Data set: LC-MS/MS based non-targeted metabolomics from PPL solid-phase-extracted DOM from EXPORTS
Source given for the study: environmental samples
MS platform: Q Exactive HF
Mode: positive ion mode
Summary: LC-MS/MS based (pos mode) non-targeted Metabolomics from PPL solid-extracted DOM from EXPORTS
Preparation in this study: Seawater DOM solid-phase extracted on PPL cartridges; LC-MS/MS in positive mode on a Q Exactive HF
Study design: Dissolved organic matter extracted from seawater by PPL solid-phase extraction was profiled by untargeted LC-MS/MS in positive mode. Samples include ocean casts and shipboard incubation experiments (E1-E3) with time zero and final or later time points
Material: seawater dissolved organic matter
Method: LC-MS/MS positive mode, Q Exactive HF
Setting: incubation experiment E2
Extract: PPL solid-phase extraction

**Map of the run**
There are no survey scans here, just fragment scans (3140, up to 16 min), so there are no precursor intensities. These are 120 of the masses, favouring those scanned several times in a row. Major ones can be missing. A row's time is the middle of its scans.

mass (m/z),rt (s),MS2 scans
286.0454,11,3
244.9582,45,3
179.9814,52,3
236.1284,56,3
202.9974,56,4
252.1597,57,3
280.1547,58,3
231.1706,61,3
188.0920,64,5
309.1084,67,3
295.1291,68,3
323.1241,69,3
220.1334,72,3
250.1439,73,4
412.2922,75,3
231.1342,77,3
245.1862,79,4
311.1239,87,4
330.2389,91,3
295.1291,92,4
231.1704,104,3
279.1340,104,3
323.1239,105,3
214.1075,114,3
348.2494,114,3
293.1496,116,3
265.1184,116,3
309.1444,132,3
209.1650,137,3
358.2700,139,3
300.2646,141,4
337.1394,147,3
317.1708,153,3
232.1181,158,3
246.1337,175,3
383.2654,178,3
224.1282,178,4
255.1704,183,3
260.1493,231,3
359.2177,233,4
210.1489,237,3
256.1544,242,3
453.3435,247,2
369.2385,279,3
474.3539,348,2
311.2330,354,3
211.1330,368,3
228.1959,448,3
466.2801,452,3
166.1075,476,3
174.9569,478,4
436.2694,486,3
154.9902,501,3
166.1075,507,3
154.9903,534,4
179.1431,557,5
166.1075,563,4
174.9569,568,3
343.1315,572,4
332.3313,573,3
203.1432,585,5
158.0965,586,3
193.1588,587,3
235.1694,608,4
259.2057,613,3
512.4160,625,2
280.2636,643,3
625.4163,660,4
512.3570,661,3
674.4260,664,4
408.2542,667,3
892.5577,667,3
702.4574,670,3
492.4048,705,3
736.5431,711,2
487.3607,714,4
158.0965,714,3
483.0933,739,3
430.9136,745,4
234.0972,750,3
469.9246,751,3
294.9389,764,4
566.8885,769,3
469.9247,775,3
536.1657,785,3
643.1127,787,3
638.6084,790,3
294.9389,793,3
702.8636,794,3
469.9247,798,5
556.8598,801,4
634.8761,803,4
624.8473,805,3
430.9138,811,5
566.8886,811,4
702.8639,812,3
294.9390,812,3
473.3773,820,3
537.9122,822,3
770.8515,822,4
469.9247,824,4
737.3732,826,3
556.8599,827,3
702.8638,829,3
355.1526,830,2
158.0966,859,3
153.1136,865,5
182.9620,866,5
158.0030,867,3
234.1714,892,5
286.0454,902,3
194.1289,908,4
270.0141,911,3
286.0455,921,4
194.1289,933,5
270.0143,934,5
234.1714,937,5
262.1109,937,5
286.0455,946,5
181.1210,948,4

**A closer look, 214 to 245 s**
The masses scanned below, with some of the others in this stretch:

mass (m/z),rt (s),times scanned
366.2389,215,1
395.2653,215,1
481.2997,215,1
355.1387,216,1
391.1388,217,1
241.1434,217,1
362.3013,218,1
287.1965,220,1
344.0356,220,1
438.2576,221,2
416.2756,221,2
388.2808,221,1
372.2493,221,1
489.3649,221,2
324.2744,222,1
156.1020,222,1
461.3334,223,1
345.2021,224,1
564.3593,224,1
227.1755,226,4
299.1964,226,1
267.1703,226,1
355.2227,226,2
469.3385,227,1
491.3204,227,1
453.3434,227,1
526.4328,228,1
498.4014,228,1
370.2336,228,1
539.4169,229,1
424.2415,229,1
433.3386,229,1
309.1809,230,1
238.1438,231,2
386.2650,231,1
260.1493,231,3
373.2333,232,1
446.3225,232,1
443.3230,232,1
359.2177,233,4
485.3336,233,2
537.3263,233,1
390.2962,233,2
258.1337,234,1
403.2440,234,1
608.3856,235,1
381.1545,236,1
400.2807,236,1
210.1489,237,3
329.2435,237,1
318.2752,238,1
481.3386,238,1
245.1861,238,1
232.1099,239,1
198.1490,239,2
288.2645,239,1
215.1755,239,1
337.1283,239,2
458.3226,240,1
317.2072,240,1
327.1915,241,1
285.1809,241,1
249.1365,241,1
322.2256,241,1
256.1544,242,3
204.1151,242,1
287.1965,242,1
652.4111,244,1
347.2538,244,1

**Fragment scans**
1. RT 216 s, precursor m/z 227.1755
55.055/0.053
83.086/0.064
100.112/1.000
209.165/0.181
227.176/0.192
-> The ion is C12H23N2O2+.
Peaks:
- 55.055 C4H7+
- 83.086 C6H11+
- 100.112 C6H14N+
- 209.165 C12H21N2O+ (H2O lost)
- 227.176 C12H23N2O2+ (precursor)

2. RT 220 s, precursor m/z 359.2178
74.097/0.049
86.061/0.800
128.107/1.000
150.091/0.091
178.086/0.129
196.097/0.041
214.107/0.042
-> C17H31N2O6+; most likely C17H30N2O6 as [M+H]+. No structure assigned.
Peaks:
- 74.097 C4H12N+
- 86.061 C4H8NO+
- 128.107 C7H14NO+
- 150.091 C9H12NO+
- 178.086 C10H12NO2+
- 196.097 C10H14NO3+
- 214.107 C10H16NO4+

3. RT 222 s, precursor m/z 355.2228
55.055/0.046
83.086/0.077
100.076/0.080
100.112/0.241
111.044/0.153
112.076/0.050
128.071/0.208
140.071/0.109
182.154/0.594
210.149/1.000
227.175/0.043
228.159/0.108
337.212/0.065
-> The ion is C18H31N2O5+.
Peaks:
- 55.055 C4H7+
- 83.086 C6H11+
- 100.076 C5H10NO+
- 100.112 C6H14N+
- 111.044 C6H7O2+
- 112.076 C6H10NO+
- 128.071 C6H10NO2+
- 140.071 C7H10NO2+
- 182.154 C11H20NO+
- 210.149 C12H20NO2+
- 227.175 C12H23N2O2+
- 228.159 C12H22NO3+
Possible structures (probability):
- O=C(O)CCCCC(=O)NCCCCCCNC(=O)CCCCC(=O)O as [M+H-H2O]+: 0.16
- O=C1CCCCC(=O)OC(=O)CCCCC(=O)NCCCCCCN1 as [M+H]+ (in silico): 0.05
- other: 0.79

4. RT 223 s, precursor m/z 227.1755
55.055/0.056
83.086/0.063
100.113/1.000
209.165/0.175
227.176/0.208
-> The ion is C12H23N2O2+.
Peaks:
- 55.055 C4H7+
- 83.086 C6H11+
- 100.113 C6H14N+
- 209.165 C12H21N2O+ (H2O lost)
- 227.176 C12H23N2O2+ (precursor)

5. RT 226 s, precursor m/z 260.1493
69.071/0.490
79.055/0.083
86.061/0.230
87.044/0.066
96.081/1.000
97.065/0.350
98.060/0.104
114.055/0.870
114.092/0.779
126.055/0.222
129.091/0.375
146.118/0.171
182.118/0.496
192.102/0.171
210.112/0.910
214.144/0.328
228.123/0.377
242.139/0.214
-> C12H22NO5+; most likely C12H21NO5 as [M+H]+. No structure assigned.
Peaks:
- 69.071 C5H9+
- 79.055 C6H7+
- 86.061 C4H8NO+
- 87.044 C4H7O2+
- 96.081 C6H10N+
- 97.065 C6H9O+
- 98.060 C5H8NO+
- 114.055 C5H8NO2+
- 114.092 C6H12NO+
- 126.055 C6H8NO2+
- 129.091 C7H13O2+
- 146.118 C7H16NO2+
- 182.118 C10H16NO2+ (C2H6O3 lost)
- 192.102 C11H14NO2+
- 210.112 C11H16NO3+
- 214.144 C11H20NO3+ (CH2O2 lost)
- 228.123 C11H18NO4+ (CH4O lost)
Possible structures for C12H21NO5 [M+H]+ (probability):
- COC(=O)CCCCCNC(=O)CCCC(=O)O (in silico): 0.15
- 6-(5-carboxypentylamino)-6-oxohexanoic acid, O=C(O)CCCCCNC(=O)CCCCC(=O)O: 0.05
- other: 0.80

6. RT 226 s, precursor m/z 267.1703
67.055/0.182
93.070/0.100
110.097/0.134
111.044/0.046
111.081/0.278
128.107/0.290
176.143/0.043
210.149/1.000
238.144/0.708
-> Tentative composition C14H23N2O3+. This ion alone may not settle the call.
Peaks:
- 67.055 C5H7+
- 93.070 C7H9+
- 110.097 C7H12N+
- 111.044 C6H7O2+
- 111.081 C7H11O+
- 128.107 C7H14NO+
- 176.143 C12H18N+ (C2H5NO3 lost)
- 210.149 C12H20NO2+ (C2H3NO lost)
- 238.144 C13H20NO3+ (CH3N lost)

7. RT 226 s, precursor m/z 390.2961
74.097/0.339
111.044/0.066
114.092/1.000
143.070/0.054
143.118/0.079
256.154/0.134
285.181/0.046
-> Tentative composition C19H40N3O5+. This ion alone may not settle the call.
Peaks:
- 74.097 C4H12N+
- 111.044 C6H7O2+
- 114.092 C6H12NO+
- 143.070 C7H11O3+
- 143.118 C7H15N2O+

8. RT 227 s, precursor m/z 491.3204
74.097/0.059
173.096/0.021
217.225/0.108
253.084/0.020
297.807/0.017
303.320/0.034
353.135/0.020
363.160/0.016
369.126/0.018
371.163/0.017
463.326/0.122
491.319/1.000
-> The ion is C24H44N4NaO5+. This ion alone may not settle the call.

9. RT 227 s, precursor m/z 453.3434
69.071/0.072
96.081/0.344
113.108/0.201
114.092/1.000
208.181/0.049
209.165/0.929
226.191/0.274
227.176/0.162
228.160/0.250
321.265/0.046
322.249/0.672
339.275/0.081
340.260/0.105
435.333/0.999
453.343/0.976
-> The ion is C24H45N4O4+.
Peaks:
- 69.071 C5H9+
- 96.081 C6H10N+
- 113.108 C6H13N2+
- 114.092 C6H12NO+
- 208.181 C12H22N3+
- 209.165 C12H21N2O+
- 226.191 C12H24N3O+
- 227.176 C12H23N2O2+
- 228.160 C12H22NO3+
- 453.343 C24H45N4O4+ (precursor)

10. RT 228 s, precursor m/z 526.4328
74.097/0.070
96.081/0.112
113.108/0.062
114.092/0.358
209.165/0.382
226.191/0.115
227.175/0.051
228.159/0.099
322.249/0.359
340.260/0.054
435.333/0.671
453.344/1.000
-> Fragments with one fitting formula: 114.092 C6H12NO+, 113.108 C6H13N2+, 96.081 C6H10N+, 74.097 C4H12N+. No confident formula. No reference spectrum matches.

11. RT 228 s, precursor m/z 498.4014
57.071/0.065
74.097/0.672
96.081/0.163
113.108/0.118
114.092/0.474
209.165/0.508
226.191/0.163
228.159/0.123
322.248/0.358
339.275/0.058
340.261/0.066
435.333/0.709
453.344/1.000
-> Fragments with one fitting formula: 114.092 C6H12NO+, 113.108 C6H13N2+, 96.081 C6H10N+, 74.097 C4H12N+. No confident formula. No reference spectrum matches.

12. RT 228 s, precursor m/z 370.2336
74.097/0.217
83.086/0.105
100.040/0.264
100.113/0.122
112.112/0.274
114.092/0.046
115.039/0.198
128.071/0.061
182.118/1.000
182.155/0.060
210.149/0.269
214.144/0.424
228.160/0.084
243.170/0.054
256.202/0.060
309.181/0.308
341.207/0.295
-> Tentative composition C18H32N3O5+.
Peaks:
- 74.097 C4H12N+
- 83.086 C6H11+
- 100.040 C4H6NO2+
- 100.113 C6H14N+
- 112.112 C7H14N+
- 114.092 C6H12NO+
- 115.039 C5H7O3+
- 128.071 C6H10NO2+
- 182.118 C10H16NO2+
- 182.155 C11H20NO+
- 210.149 C12H20NO2+
- 214.144 C11H20NO3+
- 228.160 C12H22NO3+
- 256.202 C13H26N3O2+
- 309.181 C16H25N2O4+ (C2H7NO lost)
- 341.207 C17H29N2O5+ (CH3N lost)

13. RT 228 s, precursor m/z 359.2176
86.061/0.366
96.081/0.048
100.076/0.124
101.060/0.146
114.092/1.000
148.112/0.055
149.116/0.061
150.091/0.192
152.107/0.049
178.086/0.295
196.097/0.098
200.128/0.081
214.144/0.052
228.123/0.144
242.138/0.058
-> C17H31N2O6+; most likely C17H30N2O6 as [M+H]+. No structure assigned. Class: Carboxylic acids and derivatives.
Peaks:
- 86.061 C4H8NO+
- 96.081 C6H10N+
- 100.076 C5H10NO+
- 101.060 C5H9O2+
- 114.092 C6H12NO+
- 148.112 C10H14N+
- 150.091 C9H12NO+
- 152.107 C9H14NO+
- 178.086 C10H12NO2+
- 196.097 C10H14NO3+
- 200.128 C10H18NO3+
- 214.144 C11H20NO3+
- 228.123 C11H18NO4+

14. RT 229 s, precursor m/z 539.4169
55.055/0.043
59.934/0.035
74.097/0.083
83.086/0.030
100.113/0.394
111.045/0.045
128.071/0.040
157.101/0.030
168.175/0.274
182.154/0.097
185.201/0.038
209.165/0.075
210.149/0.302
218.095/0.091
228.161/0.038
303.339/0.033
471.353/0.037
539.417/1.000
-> The ion is C29H55N4O5+.
Peaks:
- 55.055 C4H7+
- 74.097 C4H12N+
- 83.086 C6H11+
- 100.113 C6H14N+
- 111.045 C6H7O2+
- 128.071 C6H10NO2+
- 157.101 C12H13+
- 168.175 C11H22N+
- 182.154 C11H20NO+
- 185.201 C11H25N2+
- 209.165 C12H21N2O+
- 210.149 C12H20NO2+
- 218.095 C13H14O3+•
- 228.161 C12H22NO3+
- 539.417 C29H55N4O5+ (precursor)

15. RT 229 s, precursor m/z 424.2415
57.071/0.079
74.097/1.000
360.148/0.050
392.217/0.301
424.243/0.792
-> Mass differences fit CH4O to 392.217. Fragments with one fitting formula: 74.097 C4H12N+. Formula candidates: C19H35N3NaO6+ 0.09. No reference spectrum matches.

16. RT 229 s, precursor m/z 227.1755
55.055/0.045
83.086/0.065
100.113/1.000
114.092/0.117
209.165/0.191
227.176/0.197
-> The ion is C12H23N2O2+. May be an in-source fragment.
Peaks:
- 55.055 C4H7+
- 83.086 C6H11+
- 100.113 C6H14N+
- 114.092 C6H12NO+
- 209.165 C12H21N2O+ (H2O lost)
- 227.176 C12H23N2O2+ (precursor)

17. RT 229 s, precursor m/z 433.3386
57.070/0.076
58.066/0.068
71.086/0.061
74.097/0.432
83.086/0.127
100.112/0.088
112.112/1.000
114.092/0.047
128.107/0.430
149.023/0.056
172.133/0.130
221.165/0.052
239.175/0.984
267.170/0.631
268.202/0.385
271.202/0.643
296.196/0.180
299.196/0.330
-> Fragments with one fitting formula: 128.107 C7H14NO+, 112.112 C7H14N+, 100.112 C6H14N+, 83.086 C6H11+, 74.097 C4H12N+, 71.086 C5H11+, 58.066 C3H8N+, 57.070 C4H9+. No confident formula. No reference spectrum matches.

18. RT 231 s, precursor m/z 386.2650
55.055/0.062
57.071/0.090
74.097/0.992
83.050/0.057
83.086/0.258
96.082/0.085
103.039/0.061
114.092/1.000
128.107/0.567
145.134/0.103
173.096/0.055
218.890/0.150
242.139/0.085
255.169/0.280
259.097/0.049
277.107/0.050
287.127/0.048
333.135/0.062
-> C19H36N3O5+; most likely C19H35N3O5 as [M+H]+. No structure assigned.
Peaks:
- 55.055 C4H7+
- 57.071 C4H9+
- 74.097 C4H12N+
- 83.050 C5H7O+
- 83.086 C6H11+
- 96.082 C6H10N+
- 103.039 C4H7O3+
- 114.092 C6H12NO+
- 128.107 C7H14NO+
- 145.134 C7H17N2O+
- 173.096 C12H13O+
- 242.139 C12H20NO4+

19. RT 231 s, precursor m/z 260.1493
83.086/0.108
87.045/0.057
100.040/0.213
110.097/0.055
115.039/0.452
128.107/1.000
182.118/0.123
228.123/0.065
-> C12H22NO5+; most likely C12H21NO5 as [M+H]+. No structure assigned.
Peaks:
- 83.086 C6H11+
- 87.045 C4H7O2+
- 100.040 C4H6NO2+
- 110.097 C7H12N+
- 115.039 C5H7O3+
- 128.107 C7H14NO+
- 182.118 C10H16NO2+ (C2H6O3 lost)

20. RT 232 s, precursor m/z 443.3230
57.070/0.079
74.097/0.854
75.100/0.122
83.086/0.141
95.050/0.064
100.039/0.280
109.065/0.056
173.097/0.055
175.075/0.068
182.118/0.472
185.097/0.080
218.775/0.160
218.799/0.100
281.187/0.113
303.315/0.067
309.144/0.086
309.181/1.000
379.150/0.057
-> Fragments with one fitting formula: 109.065 C7H9O+, 100.039 C4H6NO2+, 95.050 C6H7O+, 83.086 C6H11+, 74.097 C4H12N+, 57.070 C4H9+. No confident formula. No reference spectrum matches.

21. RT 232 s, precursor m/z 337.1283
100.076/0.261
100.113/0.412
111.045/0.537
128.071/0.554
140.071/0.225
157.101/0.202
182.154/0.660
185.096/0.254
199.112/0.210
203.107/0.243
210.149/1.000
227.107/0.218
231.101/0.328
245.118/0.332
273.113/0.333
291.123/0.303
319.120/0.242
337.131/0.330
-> Tentative composition C17H21O7+.
Peaks:
- 111.045 C6H7O2+
- 157.101 C12H13+
- 185.096 C13H13O+
- 199.112 C14H15O+
- 203.107 C13H15O2+
- 227.107 C15H15O2+
- 245.118 C15H17O3+ (C2H4O4 lost)
- 273.113 C16H17O4+ (CH2O2 + H2O lost)
- 291.123 C16H19O5+ (CH2O2 lost)
- 319.120 C17H19O6+ (H2O lost)
- 337.131 C17H21O7+ (precursor)

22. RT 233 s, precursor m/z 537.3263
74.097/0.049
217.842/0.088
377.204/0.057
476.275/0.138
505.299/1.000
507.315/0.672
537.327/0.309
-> Tentative composition C25H46N4NaO7+. This ion alone may not settle the call.

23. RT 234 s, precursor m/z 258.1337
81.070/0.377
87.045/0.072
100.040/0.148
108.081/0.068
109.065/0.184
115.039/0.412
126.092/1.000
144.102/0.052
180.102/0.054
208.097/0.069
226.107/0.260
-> C12H20NO5+; most likely C12H19NO5 as [M+H]+. No structure assigned.
Peaks:
- 81.070 C6H9+
- 87.045 C4H7O2+
- 100.040 C4H6NO2+
- 108.081 C7H10N+
- 109.065 C7H9O+
- 115.039 C5H7O3+
- 126.092 C7H12NO+
- 144.102 C7H14NO2+
- 180.102 C10H14NO2+ (C2H6O3 lost)
- 208.097 C11H14NO3+
- 226.107 C11H16NO4+ (CH4O lost)

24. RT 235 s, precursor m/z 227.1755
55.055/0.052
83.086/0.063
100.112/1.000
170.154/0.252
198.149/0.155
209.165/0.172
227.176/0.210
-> The ion is C12H23N2O2+.
Peaks:
- 55.055 C4H7+
- 83.086 C6H11+
- 100.112 C6H14N+
- 170.154 C10H20NO+ (C2H3NO lost)
- 198.149 C11H20NO2+ (CH3N lost)
- 209.165 C12H21N2O+ (H2O lost)
- 227.176 C12H23N2O2+ (precursor)

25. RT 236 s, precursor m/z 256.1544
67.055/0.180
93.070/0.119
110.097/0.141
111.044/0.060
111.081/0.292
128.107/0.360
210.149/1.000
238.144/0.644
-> C13H22NO4+; most likely C13H21NO4 as [M+H]+. No structure assigned.
Peaks:
- 67.055 C5H7+
- 93.070 C7H9+
- 110.097 C7H12N+
- 111.044 C6H7O2+
- 111.081 C7H11O+
- 128.107 C7H14NO+
- 210.149 C12H20NO2+ (CH2O2 lost)
- 238.144 C13H20NO3+ (H2O lost)

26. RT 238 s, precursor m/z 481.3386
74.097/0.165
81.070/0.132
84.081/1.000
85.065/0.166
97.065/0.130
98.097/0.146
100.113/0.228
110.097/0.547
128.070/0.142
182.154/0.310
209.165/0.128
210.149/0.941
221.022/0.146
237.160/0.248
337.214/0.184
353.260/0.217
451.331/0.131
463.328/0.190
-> Mass differences fit CH2O to 451.331. Formula candidates: C25H45N4O5+ 0.53. If right, neutral C25H44N4O5, [M+H]+. Under C25H45N4O5+: fragment formulas: 451.331 C24H43N4O4+, 353.260 C23H33N2O+, 210.149 C12H20NO2+, 209.165 C12H21N2O+, 182.154 C11H20NO+, 128.070 C6H10NO2+, 110.097 C7H12N+, 100.113 C6H14N+, 98.097 C6H12N+, 97.065 C6H9O+, 85.065 C5H9O+, 84.081 C5H10N+, 81.070 C6H9+, 74.097 C4H12N+. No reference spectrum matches.

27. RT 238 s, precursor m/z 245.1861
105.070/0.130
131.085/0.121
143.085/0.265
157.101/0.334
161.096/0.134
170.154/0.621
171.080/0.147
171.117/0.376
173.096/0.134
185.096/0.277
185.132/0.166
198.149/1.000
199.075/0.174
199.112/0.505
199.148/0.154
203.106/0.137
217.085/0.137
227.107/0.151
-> Tentative composition C12H25N2O3+. Some main peaks are unassigned, so the spectrum may be mixed.

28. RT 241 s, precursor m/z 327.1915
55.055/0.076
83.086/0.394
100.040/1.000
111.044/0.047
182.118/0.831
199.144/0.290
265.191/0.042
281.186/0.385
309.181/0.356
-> The ion is C16H27N2O5+.
Peaks:
- 55.055 C4H7+
- 83.086 C6H11+
- 100.040 C4H6NO2+
- 111.044 C6H7O2+
- 182.118 C10H16NO2+
- 199.144 C10H19N2O2+
- 281.186 C15H25N2O3+ (CH2O2 lost)

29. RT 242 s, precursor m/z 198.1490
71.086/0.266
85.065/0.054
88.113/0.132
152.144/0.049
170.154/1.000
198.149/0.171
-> [M+H-H2O]+ of C11H21NO3; a weak lead is 6-oxo-6-(pentylamino)hexanoic acid, CCCCCNC(=O)CCCCC(=O)O or something close to it.
Peaks:
- 71.086 C5H11+
- 85.065 C5H9O+
- 88.113 C5H14N+
- 152.144 C10H18N+ (CH2O2 lost)
- 170.154 C10H20NO+ (CO lost)
- 198.149 C11H20NO2+ (precursor)
Possible structures for C11H21NO3 [M+H-H2O]+ (probability):
- 6-oxo-6-(pentylamino)hexanoic acid, CCCCCNC(=O)CCCCC(=O)O: 0.36
- 6-(2-methylbutylamino)-6-oxohexanoic acid, CCC(C)CNC(=O)CCCCC(=O)O: 0.16
- 6-(3-methylbutylamino)-6-oxohexanoic acid, CC(C)CCNC(=O)CCCCC(=O)O: 0.05
- other: 0.43

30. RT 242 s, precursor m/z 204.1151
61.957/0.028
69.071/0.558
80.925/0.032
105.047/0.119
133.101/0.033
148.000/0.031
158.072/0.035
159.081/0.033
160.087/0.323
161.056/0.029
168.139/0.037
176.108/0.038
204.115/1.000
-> The ion is C10H19ClNO+. May be an in-source fragment.
Peaks:
- 69.071 C5H9+
- 105.047 C5H10Cl+ (C5H9NO lost)
- 168.139 C10H18NO+ (HCl lost)
- 204.115 C10H19ClNO+ (precursor)

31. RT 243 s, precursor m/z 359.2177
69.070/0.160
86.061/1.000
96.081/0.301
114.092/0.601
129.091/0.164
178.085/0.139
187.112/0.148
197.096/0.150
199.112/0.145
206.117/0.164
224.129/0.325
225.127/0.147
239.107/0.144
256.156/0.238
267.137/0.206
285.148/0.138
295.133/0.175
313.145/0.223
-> C17H31N2O6+; most likely C17H30N2O6 as [M+H]+. No structure assigned. This scan alone may not settle the call.
Peaks:
- 69.070 C5H9+
- 86.061 C4H8NO+
- 96.081 C6H10N+
- 114.092 C6H12NO+
- 129.091 C7H13O2+
- 187.112 C13H15O+
- 197.096 C14H13O+
- 199.112 C14H15O+
- 224.129 C12H18NO3+
- 225.127 C16H17O+
- 256.156 C13H22NO4+

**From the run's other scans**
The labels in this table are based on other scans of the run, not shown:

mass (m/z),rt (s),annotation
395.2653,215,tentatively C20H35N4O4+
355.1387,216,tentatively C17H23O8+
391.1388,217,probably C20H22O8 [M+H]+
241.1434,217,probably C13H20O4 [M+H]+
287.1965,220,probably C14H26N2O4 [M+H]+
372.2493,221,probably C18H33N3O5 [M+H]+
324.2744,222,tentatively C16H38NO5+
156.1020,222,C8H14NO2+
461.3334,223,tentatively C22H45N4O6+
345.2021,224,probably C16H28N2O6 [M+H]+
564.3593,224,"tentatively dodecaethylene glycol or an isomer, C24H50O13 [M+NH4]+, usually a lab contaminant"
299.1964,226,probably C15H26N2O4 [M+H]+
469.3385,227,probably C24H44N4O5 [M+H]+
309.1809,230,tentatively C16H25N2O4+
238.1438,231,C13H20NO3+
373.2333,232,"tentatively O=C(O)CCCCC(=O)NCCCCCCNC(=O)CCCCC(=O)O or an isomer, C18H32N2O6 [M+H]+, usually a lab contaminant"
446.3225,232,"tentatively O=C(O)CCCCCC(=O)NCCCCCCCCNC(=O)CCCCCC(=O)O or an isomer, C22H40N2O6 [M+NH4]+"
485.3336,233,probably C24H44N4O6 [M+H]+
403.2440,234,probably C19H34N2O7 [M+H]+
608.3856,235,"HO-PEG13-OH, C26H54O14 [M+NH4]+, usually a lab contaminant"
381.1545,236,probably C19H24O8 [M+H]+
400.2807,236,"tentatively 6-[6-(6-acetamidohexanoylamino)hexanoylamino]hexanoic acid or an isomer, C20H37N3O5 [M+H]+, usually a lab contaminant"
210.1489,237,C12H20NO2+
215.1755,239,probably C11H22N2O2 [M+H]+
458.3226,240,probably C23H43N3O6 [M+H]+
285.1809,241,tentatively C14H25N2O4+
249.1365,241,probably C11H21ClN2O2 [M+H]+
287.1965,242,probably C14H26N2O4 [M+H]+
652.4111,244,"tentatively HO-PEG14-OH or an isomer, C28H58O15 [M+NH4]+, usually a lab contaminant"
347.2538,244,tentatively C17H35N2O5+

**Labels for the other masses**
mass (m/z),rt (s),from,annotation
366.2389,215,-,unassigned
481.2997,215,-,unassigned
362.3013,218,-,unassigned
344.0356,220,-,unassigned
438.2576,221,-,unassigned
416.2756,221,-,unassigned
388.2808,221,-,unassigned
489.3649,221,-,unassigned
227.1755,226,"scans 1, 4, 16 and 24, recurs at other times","C12H23N2O2+ (perhaps background, or a peak's tail)"
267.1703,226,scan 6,tentatively C14H23N2O3+
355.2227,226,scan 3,C18H31N2O5+
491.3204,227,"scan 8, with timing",probably [M+Na]+ of the molecule that gives 469.3385 (C24H44N4O5)
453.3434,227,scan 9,C24H45N4O4+
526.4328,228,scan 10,unassigned
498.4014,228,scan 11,unassigned
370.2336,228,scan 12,tentatively C18H32N3O5+
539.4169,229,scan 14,C29H55N4O5+
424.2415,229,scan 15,unassigned
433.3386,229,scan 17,unassigned
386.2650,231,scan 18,probably C19H35N3O5 [M+H]+
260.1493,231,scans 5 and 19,probably C12H21NO5 [M+H]+
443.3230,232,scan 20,unassigned
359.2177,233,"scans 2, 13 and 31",probably C17H30N2O6 [M+H]+
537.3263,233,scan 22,tentatively C25H46N4NaO7+
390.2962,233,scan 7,tentatively C19H40N3O5+
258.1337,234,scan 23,probably C12H19NO5 [M+H]+
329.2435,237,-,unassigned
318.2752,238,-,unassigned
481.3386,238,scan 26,unassigned
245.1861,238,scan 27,tentatively C12H25N2O3+ (the spectrum may be mixed)
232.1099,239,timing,probably [M+H-NH3]+ of the molecule that gives 249.1365 (C11H21ClN2O2)
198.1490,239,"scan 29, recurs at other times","tentatively 6-oxo-6-(pentylamino)hexanoic acid or an isomer, C11H21NO3 [M+H-H2O]+ (perhaps background, or a peak's tail)"
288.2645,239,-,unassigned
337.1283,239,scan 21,tentatively C17H21O7+
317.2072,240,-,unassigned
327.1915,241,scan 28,C16H27N2O5+
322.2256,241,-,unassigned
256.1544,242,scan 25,probably C13H21NO4 [M+H]+
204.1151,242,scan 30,probably C10H19ClNO+

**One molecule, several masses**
- At 227 s, 2 masses probably come from one molecule, C24H44N4O5: 469.3385 [M+H]+ and 491.3204 [M+Na]+.
- At 241 s, 2 masses probably come from one molecule, C11H21ClN2O2: 249.1365 [M+H]+ and 232.1099 [M+H-NH3]+.